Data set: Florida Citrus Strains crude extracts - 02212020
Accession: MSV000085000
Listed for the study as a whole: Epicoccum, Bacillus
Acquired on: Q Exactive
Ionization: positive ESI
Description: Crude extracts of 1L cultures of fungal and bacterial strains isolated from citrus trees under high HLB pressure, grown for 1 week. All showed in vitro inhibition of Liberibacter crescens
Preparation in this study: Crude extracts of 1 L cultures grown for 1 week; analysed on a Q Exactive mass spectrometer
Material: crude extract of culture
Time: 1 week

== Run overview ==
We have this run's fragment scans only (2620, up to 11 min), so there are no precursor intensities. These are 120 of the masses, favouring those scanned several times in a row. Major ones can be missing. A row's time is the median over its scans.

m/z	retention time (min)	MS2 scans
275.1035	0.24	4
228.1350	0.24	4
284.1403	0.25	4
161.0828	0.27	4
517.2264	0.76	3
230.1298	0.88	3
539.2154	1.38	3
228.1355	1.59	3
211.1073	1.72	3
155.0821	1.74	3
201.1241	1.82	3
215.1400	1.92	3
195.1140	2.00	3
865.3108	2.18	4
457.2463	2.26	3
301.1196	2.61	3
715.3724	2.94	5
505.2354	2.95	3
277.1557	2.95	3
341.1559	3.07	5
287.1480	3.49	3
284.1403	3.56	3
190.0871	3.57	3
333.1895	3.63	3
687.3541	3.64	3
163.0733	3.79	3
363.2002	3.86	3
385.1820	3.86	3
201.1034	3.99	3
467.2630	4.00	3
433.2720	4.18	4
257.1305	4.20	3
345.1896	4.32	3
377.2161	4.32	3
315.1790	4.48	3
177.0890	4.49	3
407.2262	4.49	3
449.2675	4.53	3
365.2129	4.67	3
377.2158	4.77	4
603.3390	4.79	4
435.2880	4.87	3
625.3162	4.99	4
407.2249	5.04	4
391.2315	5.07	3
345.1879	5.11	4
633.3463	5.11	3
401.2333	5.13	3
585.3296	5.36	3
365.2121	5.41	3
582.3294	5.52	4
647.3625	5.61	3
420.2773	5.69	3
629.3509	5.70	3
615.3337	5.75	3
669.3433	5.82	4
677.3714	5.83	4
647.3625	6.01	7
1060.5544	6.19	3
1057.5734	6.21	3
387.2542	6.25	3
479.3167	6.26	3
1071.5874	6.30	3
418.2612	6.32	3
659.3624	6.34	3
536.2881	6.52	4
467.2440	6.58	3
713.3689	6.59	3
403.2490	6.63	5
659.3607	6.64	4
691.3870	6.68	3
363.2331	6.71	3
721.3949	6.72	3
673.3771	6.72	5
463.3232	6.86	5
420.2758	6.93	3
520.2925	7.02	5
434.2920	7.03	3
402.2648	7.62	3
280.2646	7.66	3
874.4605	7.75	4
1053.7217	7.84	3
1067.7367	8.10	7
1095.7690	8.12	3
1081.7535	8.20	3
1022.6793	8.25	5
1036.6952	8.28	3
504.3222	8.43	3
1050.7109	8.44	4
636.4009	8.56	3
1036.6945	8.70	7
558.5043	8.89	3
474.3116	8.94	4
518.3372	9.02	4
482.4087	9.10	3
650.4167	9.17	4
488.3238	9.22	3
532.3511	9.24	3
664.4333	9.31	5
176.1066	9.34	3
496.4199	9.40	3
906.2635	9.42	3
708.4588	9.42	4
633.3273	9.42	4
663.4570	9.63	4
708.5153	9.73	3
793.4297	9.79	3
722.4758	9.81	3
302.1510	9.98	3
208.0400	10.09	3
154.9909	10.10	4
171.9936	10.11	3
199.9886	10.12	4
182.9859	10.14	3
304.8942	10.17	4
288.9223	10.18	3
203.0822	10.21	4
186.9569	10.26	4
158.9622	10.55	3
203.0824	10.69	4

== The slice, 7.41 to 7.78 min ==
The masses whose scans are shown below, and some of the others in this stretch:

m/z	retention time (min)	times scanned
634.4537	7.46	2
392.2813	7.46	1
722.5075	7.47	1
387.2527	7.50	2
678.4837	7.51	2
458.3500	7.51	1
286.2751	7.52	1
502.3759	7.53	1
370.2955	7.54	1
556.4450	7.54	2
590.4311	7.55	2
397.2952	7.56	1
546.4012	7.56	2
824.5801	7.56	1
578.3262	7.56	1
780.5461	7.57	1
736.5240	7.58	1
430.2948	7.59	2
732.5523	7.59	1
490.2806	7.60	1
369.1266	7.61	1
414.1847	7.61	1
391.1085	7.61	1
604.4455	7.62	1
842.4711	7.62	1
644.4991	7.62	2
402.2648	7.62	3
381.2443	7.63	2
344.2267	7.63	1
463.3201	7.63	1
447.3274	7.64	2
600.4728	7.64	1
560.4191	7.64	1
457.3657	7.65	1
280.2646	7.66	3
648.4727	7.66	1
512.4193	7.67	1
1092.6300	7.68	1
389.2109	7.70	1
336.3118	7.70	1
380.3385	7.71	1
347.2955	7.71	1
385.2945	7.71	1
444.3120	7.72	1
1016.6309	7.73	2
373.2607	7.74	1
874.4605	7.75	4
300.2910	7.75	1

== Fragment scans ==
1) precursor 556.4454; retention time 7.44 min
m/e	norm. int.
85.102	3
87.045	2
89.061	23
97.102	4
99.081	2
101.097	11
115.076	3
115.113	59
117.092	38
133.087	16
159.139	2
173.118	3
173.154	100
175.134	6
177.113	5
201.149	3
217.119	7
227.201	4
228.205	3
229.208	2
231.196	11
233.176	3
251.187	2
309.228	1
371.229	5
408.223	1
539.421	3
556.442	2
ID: C28H62NO9+; most likely C28H58O9 as [M+NH4]+. No structure assigned. Estimated probability 0.97.
Chance of each structure for C28H58O9 [M+NH4]+: CCCCOCC(C)OCC(C)OCC(C)OCC(C)OCC(C)OCC(C)OCC(C)OCC(C)O: 0.26 | CCCCOC(C)COC(C)COC(C)COC(C)COC(C)COC(C)COC(C)COC(C)CO: 0.06 | not listed: 0.68
Peak formulas, by exact mass: 556.442 precursor | 371.229 C16H35O9+ | 231.196 C13H27O3+ | 227.201 C14H27O2+ | 177.113 C8H17O4+ | 175.134 C9H19O3+ | 173.154 C10H21O2+ | 133.087 C6H13O3+ | 117.092 C6H13O2+ | 115.113 C7H15O+ | 101.097 C6H13O+ | 97.102 C7H13+ | 89.061 C4H9O2+

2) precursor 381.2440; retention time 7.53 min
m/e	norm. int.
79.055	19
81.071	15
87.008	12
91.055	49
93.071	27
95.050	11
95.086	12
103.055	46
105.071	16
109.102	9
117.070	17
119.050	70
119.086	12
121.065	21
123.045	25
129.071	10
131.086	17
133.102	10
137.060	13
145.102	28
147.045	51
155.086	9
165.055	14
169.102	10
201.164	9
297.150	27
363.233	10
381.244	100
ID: Ion formula C25H33O3+; adduct and structure open. Estimated probability 0.99.
Peak formulas, by exact mass: 381.244 precursor | 363.233 C25H31O2+ loss of H2O | 297.150 C19H21O3+ loss of C6H12 | 201.164 C15H21+ | 169.102 C13H13+ | 165.055 C9H9O3+ | 155.086 C12H11+ | 147.045 C9H7O2+ | 145.102 C11H13+ | 137.060 C8H9O2+ | 133.102 C10H13+ | 131.086 C10H11+ | 129.071 C10H9+ | 123.045 C7H7O2+ | 121.065 C8H9O+ | 119.086 C9H11+ | 119.050 C8H7O+ | 117.070 C9H9+ | 109.102 C8H13+ | 105.071 C8H9+ | 103.055 C8H7+ | 95.086 C7H11+ | 95.050 C6H7O+ | 93.071 C7H9+ | 91.055 C7H7+ | 87.008 C3H3O3+ | 81.071 C6H9+ | 79.055 C6H7+

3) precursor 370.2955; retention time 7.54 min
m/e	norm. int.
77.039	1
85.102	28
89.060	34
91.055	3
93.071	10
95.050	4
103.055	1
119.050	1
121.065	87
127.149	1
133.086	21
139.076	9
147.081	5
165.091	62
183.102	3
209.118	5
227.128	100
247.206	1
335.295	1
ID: C21H40NO4+; most likely C21H36O4 as [M+NH4]+. No structure assigned. Estimated probability 0.99. Class: Phenol ethers.
Chance of each structure for C21H36O4 [M+NH4]+: CCCCCCC(C)(C)c1ccc(OCCOCCOCCO)cc1: 0.29 | not listed: 0.71
Peak formulas, by exact mass: 227.128 C12H19O4+ | 165.091 C10H13O2+ | 147.081 C10H11O+ | 139.076 C8H11O2+ | 121.065 C8H9O+ | 95.050 C6H7O+ | 93.071 C7H9+ | 85.102 C6H13+

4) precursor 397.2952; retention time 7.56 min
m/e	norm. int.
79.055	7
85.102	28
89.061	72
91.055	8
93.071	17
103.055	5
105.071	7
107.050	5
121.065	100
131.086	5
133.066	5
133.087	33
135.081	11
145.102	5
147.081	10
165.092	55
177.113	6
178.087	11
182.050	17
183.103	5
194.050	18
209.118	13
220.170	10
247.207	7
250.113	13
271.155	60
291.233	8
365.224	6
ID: C23H41O5+; most likely C23H40O5 as [M+H]+. No structure assigned. Estimated probability 0.97.
Chance of each structure for C23H40O5 [M+H]+: CCCCCCC(C)(C)c1ccc(OCCOCCOCCOCCO)cc1: 0.25 | nonoxynol 4, CCCCCCCCCc1ccc(OCCOCCOCCOCCO)cc1: 0.19 | not listed: 0.56
Peak formulas, by exact mass: 291.233 C19H31O2+ | 271.155 C14H23O5+ | 247.207 C17H27O+ | 209.118 C12H17O3+ | 183.103 C10H15O3+ | 165.092 C10H13O2+ | 147.081 C10H11O+ | 145.102 C11H13+ | 135.081 C9H11O+ | 133.066 C9H9O+ | 131.086 C10H11+ | 121.065 C8H9O+ | 107.050 C7H7O+ | 105.071 C8H9+ | 103.055 C8H7+ | 93.071 C7H9+ | 91.055 C7H7+ | 85.102 C6H13+ | 79.055 C6H7+

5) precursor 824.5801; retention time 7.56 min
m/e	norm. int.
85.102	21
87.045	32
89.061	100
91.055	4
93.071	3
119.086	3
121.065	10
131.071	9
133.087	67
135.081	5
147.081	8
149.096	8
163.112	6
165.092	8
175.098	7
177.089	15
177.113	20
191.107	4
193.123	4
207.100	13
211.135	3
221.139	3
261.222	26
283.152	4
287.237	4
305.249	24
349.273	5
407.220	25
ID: C42H82NO14+; most likely C42H78O14 as [M+NH4]+. No structure assigned. Estimated probability 0.86.
Chance of each structure for C42H78O14 [M+NH4]+: CCCCCCCCCCc1ccc(OCCOCCOCCOCCOCCOCCOCCOCCOCCOCCOCCOCCOCCO)cc1 (in silico): 0.13 | not listed: 0.87
Peak formulas, by exact mass: 305.249 C20H33O2+ | 261.222 C18H29O+ | 191.107 C12H15O2+ | 177.113 C8H17O4+ | 175.098 C8H15O4+ | 165.092 C10H13O2+ | 163.112 C11H15O+ | 149.096 C10H13O+ | 147.081 C10H11O+ | 135.081 C9H11O+ | 133.087 C6H13O3+ | 131.071 C6H11O3+ | 121.065 C8H9O+ | 89.061 C4H9O2+ | 87.045 C4H7O2+ | 85.102 C6H13+

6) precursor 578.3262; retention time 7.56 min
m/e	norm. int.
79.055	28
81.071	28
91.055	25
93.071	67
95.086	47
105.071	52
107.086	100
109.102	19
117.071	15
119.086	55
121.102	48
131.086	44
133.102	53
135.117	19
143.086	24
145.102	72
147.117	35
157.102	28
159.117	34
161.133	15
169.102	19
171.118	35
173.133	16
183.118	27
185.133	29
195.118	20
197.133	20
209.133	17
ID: Candidate ion formulas, none certain: C31H49NO7P+ 0.68. If right, neutral C31H48NO7P, [M+H]+. Under C31H49NO7P+: peaks explained: 209.133 C16H17+, 197.133 C15H17+, 195.118 C15H15+, 185.133 C14H17+, 183.118 C14H15+, 173.133 C13H17+, 171.118 C13H15+, 169.102 C13H13+, 161.133 C12H17+, 159.117 C12H15+, 157.102 C12H13+, 147.117 C11H15+, 145.102 C11H13+, 143.086 C11H11+, 135.117 C10H15+, 133.102 C10H13+, 131.086 C10H11+, 121.102 C9H13+, 119.086 C9H11+, 117.071 C9H9+, 109.102 C8H13+, 107.086 C8H11+, 105.071 C8H9+, 95.086 C7H11+, 93.071 C7H9+, 91.055 C7H7+, 81.071 C6H9+, 79.055 C6H7+.

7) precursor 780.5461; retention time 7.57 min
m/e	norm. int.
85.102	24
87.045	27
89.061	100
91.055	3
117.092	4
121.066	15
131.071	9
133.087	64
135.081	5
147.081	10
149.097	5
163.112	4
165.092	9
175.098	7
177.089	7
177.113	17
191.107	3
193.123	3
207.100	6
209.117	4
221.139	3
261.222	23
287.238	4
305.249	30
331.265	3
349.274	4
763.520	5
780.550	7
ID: C40H78NO13+; most likely C40H74O13 as [M+NH4]+. No structure assigned. Estimated probability 0.90.
Chance of each structure for C40H74O13 [M+NH4]+: CCCCCCCCCCc1ccc(OCCOCCOCCOCCOCCOCCOCCOCCOCCOCCOCCOCCO)cc1 (in silico): 0.13 | not listed: 0.87
Peak formulas, by exact mass: 780.550 precursor | 349.274 C22H37O3+ | 305.249 C20H33O2+ | 261.222 C18H29O+ | 177.113 C8H17O4+ | 175.098 C8H15O4+ | 165.092 C10H13O2+ | 149.097 C10H13O+ | 147.081 C10H11O+ | 135.081 C9H11O+ | 133.087 C6H13O3+ | 131.071 C6H11O3+ | 121.066 C8H9O+ | 89.061 C4H9O2+ | 87.045 C4H7O2+ | 85.102 C6H13+

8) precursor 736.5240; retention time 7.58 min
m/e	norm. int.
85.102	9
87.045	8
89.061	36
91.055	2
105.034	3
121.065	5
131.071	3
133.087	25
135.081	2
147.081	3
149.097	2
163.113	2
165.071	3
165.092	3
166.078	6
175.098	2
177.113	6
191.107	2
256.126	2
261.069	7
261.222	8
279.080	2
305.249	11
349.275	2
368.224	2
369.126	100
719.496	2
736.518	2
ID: By mass alone: 133.087 C6H13O3+, 121.065 C8H9O+, 89.061 C4H9O2+, 87.045 C4H7O2+, 85.102 C6H13+. Often a marker: 133.087 (polyethylene glycol unit), 89.061 (polyethylene glycol unit); isomers are possible.

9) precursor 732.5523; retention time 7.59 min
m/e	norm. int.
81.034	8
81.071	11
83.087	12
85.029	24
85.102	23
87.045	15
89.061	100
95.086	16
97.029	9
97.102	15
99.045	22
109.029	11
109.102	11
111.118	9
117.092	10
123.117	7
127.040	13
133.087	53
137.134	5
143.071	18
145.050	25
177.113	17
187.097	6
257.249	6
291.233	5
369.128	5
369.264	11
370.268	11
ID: By mass alone: 143.071 C7H11O3+, 137.134 C10H17+, 133.087 C6H13O3+, 127.040 C6H7O3+, 123.117 C9H15+, 117.092 C6H13O2+, 111.118 C8H15+, 109.102 C8H13+, 109.029 C6H5O2+, 99.045 C5H7O2+, 97.102 C7H13+, 97.029 C5H5O2+, 95.086 C7H11+, 89.061 C4H9O2+, 87.045 C4H7O2+, 85.102 C6H13+, 85.029 C4H5O2+, 83.087 C6H11+, 81.071 C6H9+, 81.034 C5H5O+. Often a marker: 133.087 (polyethylene glycol unit), 89.061 (polyethylene glycol unit); isomers are possible.

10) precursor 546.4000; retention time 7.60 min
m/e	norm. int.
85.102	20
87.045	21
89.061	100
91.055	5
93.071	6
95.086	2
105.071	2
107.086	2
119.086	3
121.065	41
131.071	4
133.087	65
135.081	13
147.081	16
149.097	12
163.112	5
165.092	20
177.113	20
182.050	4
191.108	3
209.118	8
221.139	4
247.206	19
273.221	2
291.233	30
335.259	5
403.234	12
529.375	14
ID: Tentatively CCCCCCCCCc1ccc(OCCOCCOCCOCCOCCOCCOCCO)cc1 or a related isomer (C29H52O8, [M+NH4]+). Estimated probability 0.52.
Chance of each structure for C29H52O8 [M+NH4]+: CCCCCCCCCc1ccc(OCCOCCOCCOCCOCCOCCOCCO)cc1: 0.22 | CCCCCCC(C)(C)c1ccc(OCCOCCOCCOCCOCCOCCOCCO)cc1: 0.18 | not listed: 0.60
Peak formulas, by exact mass: 529.375 C29H53O8+ loss of NH3 | 403.234 C20H35O8+ | 291.233 C19H31O2+ | 247.206 C17H27O+ | 209.118 C12H17O3+ | 165.092 C10H13O2+ | 163.112 C11H15O+ | 149.097 C10H13O+ | 147.081 C10H11O+ | 135.081 C9H11O+ | 131.071 C6H11O3+ | 121.065 C8H9O+ | 93.071 C7H9+ | 91.055 C7H7+ | 87.045 C4H7O2+ | 85.102 C6H13+

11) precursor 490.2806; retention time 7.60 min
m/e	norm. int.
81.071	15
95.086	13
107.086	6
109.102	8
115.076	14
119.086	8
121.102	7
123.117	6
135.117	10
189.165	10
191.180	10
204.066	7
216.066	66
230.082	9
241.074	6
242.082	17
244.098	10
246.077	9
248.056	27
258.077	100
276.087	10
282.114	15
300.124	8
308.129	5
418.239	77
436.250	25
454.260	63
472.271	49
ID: C27H40NO7+; most likely C27H39NO7 as [M+H]+. No structure assigned. Estimated probability 0.99.
Peak formulas, by exact mass: 472.271 C27H38NO6+ loss of H2O | 454.260 C27H36NO5+ loss of 2 H2O | 436.250 C27H34NO4+ loss of 3 H2O | 418.239 C27H32NO3+ | 300.124 C17H18NO4+ | 258.077 C14H12NO4+ | 248.056 C12H10NO5+ | 246.077 C13H12NO4+ | 244.098 C14H14NO3+ | 242.082 C14H12NO3+ | 230.082 C13H12NO3+ | 216.066 C12H10NO3+ | 204.066 C11H10NO3+ | 191.180 C14H23+ | 189.165 C14H21+ | 135.117 C10H15+ | 123.117 C9H15+ | 121.102 C9H13+ | 119.086 C9H11+ | 115.076 C6H11O2+ | 109.102 C8H13+ | 107.086 C8H11+ | 95.086 C7H11+ | 81.071 C6H9+

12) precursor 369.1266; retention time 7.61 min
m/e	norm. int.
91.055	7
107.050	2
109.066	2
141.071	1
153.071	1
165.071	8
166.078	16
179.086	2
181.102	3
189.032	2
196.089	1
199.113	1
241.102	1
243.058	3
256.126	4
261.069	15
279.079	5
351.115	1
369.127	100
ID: Ion formula C21H22O4P+; adduct and structure open. Estimated probability 1.00. Class: Organic phosphoric acids and derivatives.
Peak formulas, by exact mass: 369.127 precursor | 351.115 C21H20O3P+ loss of H2O | 279.079 C14H16O4P+ loss of C7H6 | 261.069 C14H14O3P+ | 256.126 C20H16+• | 241.102 C19H13+ | 199.113 C14H15O+ | 189.032 C7H10O4P+ | 181.102 C14H13+ | 179.086 C14H11+ | 166.078 C13H10+• | 165.071 C13H9+ | 153.071 C12H9+ | 141.071 C11H9+ | 109.066 C7H9O+ | 107.050 C7H7O+ | 91.055 C7H7+

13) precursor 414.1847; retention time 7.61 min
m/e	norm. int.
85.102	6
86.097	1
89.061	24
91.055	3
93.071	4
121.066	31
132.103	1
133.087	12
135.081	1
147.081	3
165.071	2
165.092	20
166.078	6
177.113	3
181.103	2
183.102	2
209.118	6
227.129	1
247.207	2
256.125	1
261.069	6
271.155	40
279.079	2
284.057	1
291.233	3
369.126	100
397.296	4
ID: Precursor loses C2H7N to 369.126. By mass alone: 133.087 C6H13O3+, 121.066 C8H9O+, 89.061 C4H9O2+, 85.102 C6H13+. Often a marker: 89.061 (polyethylene glycol unit); isomers are possible.

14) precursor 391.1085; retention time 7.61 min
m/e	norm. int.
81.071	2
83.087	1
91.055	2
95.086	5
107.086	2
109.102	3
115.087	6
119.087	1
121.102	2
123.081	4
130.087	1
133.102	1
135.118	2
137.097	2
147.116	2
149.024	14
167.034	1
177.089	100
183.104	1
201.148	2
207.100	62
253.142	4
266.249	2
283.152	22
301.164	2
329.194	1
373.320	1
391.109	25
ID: Ion formula C21H21NaO4P+; adduct and structure open. Another ion of the same compound would help confirm this.

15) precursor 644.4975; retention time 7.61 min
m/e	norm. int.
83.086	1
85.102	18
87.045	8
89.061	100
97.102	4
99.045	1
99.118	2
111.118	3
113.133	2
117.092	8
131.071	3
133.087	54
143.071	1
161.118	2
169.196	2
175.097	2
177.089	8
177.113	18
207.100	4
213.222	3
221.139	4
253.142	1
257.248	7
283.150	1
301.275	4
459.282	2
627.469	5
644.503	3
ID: Tentatively CCCCCCCCCCCCOCCOCCOCCOCCOCCOCCOCCOCCOCCOCCO or a related isomer (C32H66O11, [M+NH4]+). Estimated probability 0.67. Class: Organooxygen compounds.
Peak formulas, by exact mass: 644.503 precursor | 627.469 C32H67O11+ loss of NH3 | 301.275 C18H37O3+ | 257.248 C16H33O2+ | 221.139 C10H21O5+ | 177.113 C8H17O4+ | 133.087 C6H13O3+ | 117.092 C6H13O2+ | 89.061 C4H9O2+ | 87.045 C4H7O2+ | 85.102 C6H13+

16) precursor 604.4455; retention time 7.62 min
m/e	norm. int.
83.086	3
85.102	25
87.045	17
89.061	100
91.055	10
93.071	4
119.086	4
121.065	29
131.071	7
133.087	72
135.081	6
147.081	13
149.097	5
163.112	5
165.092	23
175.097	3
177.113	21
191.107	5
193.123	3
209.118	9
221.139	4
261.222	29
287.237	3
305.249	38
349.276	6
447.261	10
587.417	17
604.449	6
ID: Level 3: related to the [M+NH4]+ ion of Nonoxynol-9, CCCCCCCCCc1ccc(OCCOCCOCCOCCOCCOCCOCCOCCOCCO)cc1, with -CH2O (-30.0106 Da). Likely C32H58O9, observed as [M+NH4]+. The scaffold is a hypothesis.
Peak formulas, by exact mass: 604.449 precursor | 587.417 C32H59O9+ loss of NH3 | 305.249 C20H33O2+ | 261.222 C18H29O+ | 209.118 C12H17O3+ | 193.123 C12H17O2+ | 191.107 C12H15O2+ | 175.097 C8H15O4+ | 165.092 C10H13O2+ | 163.112 C11H15O+ | 149.097 C10H13O+ | 147.081 C10H11O+ | 135.081 C9H11O+ | 131.071 C6H11O3+ | 121.065 C8H9O+ | 119.086 C9H11+ | 93.071 C7H9+ | 91.055 C7H7+ | 87.045 C4H7O2+ | 85.102 C6H13+

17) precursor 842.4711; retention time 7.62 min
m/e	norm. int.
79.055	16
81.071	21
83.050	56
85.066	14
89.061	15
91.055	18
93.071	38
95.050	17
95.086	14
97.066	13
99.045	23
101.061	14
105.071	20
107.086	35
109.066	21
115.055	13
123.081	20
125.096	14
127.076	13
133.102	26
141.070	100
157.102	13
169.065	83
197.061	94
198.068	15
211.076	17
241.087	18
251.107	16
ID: By mass alone: 157.102 C12H13+, 141.070 C11H9+, 133.102 C10H13+, 127.076 C7H11O2+, 123.081 C8H11O+, 115.055 C9H7+, 109.066 C7H9O+, 107.086 C8H11+, 105.071 C8H9+, 101.061 C5H9O2+, 99.045 C5H7O2+, 97.066 C6H9O+, 95.086 C7H11+, 95.050 C6H7O+, 93.071 C7H9+, 91.055 C7H7+, 89.061 C4H9O2+, 85.066 C5H9O+, 83.050 C5H7O+, 81.071 C6H9+, 79.055 C6H7+. Often a marker: 91.055 (benzyl or tropylium); isomers are possible.

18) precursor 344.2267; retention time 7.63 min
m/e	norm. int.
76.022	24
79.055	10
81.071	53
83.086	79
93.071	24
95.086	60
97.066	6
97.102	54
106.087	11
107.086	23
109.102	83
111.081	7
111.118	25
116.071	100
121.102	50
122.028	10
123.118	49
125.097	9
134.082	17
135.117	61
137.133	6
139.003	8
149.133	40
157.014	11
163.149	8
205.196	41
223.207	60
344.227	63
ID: C18H34NO3S+; most likely C18H33NO3S as [M+H]+. No structure assigned. Estimated probability 0.84. Class: Carboxylic acids and derivatives.
Peak formulas, by exact mass: 344.227 precursor | 223.207 C15H27O+ | 205.196 C15H25+ | 163.149 C12H19+ | 149.133 C11H17+ | 137.133 C10H17+ | 135.117 C10H15+ | 134.082 C5H12NO3+ | 125.097 C8H13O+ | 123.118 C9H15+ | 122.028 C3H8NO2S+ | 121.102 C9H13+ | 116.071 C5H10NO2+ | 111.118 C8H15+ | 111.081 C7H11O+ | 109.102 C8H13+ | 107.086 C8H11+ | 106.087 C4H12NO2+ | 97.102 C7H13+ | 97.066 C6H9O+ | 95.086 C7H11+ | 93.071 C7H9+ | 83.086 C6H11+ | 81.071 C6H9+ | 79.055 C6H7+ | 76.022 C2H6NS+

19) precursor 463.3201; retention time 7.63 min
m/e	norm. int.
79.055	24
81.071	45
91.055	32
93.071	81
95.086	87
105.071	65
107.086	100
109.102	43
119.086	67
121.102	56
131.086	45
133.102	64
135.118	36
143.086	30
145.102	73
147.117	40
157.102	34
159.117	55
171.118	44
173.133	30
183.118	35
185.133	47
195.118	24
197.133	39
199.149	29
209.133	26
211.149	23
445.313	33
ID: Best ion formula, uncertain: C31H43O3+. Estimated probability 0.81.
Peak formulas, by exact mass: 445.313 C31H41O2+ loss of H2O | 211.149 C16H19+ | 209.133 C16H17+ | 199.149 C15H19+ | 197.133 C15H17+ | 195.118 C15H15+ | 185.133 C14H17+ | 183.118 C14H15+ | 173.133 C13H17+ | 171.118 C13H15+ | 159.117 C12H15+ | 157.102 C12H13+ | 147.117 C11H15+ | 145.102 C11H13+ | 143.086 C11H11+ | 135.118 C10H15+ | 133.102 C10H13+ | 131.086 C10H11+ | 121.102 C9H13+ | 119.086 C9H11+ | 109.102 C8H13+ | 107.086 C8H11+ | 105.071 C8H9+ | 95.086 C7H11+ | 93.071 C7H9+ | 91.055 C7H7+ | 81.071 C6H9+ | 79.055 C6H7+

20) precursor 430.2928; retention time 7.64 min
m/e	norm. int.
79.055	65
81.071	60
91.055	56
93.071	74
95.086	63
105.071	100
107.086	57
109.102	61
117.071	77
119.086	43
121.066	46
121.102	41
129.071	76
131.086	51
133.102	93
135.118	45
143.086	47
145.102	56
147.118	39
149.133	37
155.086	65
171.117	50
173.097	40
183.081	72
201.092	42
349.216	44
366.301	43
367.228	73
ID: By mass alone: 171.117 C13H15+, 155.086 C12H11+, 149.133 C11H17+, 147.118 C11H15+, 145.102 C11H13+, 143.086 C11H11+, 135.118 C10H15+, 133.102 C10H13+, 131.086 C10H11+, 129.071 C10H9+, 121.102 C9H13+, 121.066 C8H9O+, 119.086 C9H11+, 117.071 C9H9+, 109.102 C8H13+, 107.086 C8H11+, 105.071 C8H9+, 95.086 C7H11+, 93.071 C7H9+, 91.055 C7H7+, 81.071 C6H9+, 79.055 C6H7+. Often a marker: 91.055 (benzyl or tropylium); isomers are possible. Candidate ion formulas, none certain: C21H40N3O6+ 0.33.

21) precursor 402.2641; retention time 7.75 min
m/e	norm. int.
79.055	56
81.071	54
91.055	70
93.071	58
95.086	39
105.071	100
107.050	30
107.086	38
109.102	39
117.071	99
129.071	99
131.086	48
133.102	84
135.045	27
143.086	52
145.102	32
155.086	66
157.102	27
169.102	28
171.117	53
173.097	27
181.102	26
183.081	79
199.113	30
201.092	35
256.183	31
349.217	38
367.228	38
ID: Ion formula C24H36NO4+; adduct and structure open. Estimated probability 1.00.
Peak formulas, by exact mass: 367.228 C24H31O3+ loss of H2O + NH3 | 349.217 C24H29O2+ loss of 2 H2O + NH3 | 256.183 C18H24O+• | 201.092 C13H13O2+ | 199.113 C14H15O+ | 183.081 C13H11O+ | 181.102 C14H13+ | 173.097 C12H13O+ | 171.117 C13H15+ | 169.102 C13H13+ | 157.102 C12H13+ | 155.086 C12H11+ | 145.102 C11H13+ | 143.086 C11H11+ | 135.045 C8H7O2+ | 133.102 C10H13+ | 131.086 C10H11+ | 129.071 C10H9+ | 117.071 C9H9+ | 109.102 C8H13+ | 107.086 C8H11+ | 107.050 C7H7O+ | 105.071 C8H9+ | 95.086 C7H11+ | 93.071 C7H9+ | 91.055 C7H7+ | 81.071 C6H9+ | 79.055 C6H7+

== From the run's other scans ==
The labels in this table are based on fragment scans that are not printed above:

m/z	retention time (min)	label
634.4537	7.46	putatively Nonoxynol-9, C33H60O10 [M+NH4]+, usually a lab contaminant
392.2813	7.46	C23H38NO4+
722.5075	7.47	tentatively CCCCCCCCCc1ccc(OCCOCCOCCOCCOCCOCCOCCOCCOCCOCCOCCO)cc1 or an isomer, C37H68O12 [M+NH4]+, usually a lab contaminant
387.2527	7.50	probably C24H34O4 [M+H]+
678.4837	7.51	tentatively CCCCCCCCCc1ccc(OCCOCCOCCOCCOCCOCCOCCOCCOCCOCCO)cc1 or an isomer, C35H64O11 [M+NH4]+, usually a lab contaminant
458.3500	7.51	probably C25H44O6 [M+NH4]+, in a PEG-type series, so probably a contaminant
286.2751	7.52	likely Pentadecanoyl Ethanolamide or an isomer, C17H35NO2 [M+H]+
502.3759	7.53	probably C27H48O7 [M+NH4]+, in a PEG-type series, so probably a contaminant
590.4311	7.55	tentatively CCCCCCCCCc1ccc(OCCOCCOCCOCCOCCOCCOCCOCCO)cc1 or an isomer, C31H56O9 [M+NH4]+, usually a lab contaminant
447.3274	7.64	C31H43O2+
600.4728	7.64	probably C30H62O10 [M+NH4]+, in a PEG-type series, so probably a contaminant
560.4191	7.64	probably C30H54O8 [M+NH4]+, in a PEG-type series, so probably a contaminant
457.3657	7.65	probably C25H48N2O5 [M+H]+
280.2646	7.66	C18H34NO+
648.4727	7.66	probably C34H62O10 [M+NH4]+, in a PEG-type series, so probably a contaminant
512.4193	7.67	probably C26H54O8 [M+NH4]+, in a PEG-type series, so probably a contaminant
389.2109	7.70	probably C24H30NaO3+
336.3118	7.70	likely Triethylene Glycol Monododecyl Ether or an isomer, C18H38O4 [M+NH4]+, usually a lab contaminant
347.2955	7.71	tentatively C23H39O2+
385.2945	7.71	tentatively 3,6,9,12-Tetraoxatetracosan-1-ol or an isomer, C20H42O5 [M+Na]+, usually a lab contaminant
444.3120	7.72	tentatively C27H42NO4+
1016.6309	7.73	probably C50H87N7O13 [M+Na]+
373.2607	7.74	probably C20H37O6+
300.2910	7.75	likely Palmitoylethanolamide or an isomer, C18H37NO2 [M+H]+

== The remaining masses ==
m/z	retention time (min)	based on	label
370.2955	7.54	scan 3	probably C21H36O4 [M+NH4]+, in a PEG-type series, so probably a contaminant
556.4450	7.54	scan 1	probably C28H58O9 [M+NH4]+, in a PEG-type series, so probably a contaminant
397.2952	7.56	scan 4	probably C23H40O5 [M+H]+
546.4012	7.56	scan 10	tentatively CCCCCCCCCc1ccc(OCCOCCOCCOCCOCCOCCOCCO)cc1 or an isomer, C29H52O8 [M+NH4]+, usually a lab contaminant
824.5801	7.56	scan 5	probably C42H78O14 [M+NH4]+
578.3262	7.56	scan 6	no label
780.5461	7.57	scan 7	probably C40H74O13 [M+NH4]+
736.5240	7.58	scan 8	no label
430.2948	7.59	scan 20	no label
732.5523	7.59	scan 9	no label
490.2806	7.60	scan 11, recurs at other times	probably C27H39NO7 [M+H]+ (perhaps background, or a peak's tail)
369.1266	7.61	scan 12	C21H22O4P+
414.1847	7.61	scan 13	no label
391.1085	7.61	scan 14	probably C21H21NaO4P+
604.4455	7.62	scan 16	probably C32H58O9 [M+NH4]+, in a PEG-type series, so probably a contaminant
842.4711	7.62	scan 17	no label
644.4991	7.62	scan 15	tentatively CCCCCCCCCCCCOCCOCCOCCOCCOCCOCCOCCOCCOCCOCCO or an isomer, C32H66O11 [M+NH4]+, usually a lab contaminant
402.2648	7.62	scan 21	C24H36NO4+
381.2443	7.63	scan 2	C25H33O3+
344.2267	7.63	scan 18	probably C18H33NO3S [M+H]+
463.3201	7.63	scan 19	tentatively C31H43O3+
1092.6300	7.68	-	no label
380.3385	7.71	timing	probably [M+NH4]+ of the molecule that gives 385.2945 (tentatively 3,6,9,12-Tetraoxatetracosan-1-ol or an isomer), usually a lab contaminant
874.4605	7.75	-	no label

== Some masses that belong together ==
- At 7.71 min, 2 masses probably come from one molecule, tentatively 3,6,9,12-Tetraoxatetracosan-1-ol or an isomer (C20H42O5), usually a lab contaminant: 385.2945 [M+Na]+ and 380.3385 [M+NH4]+.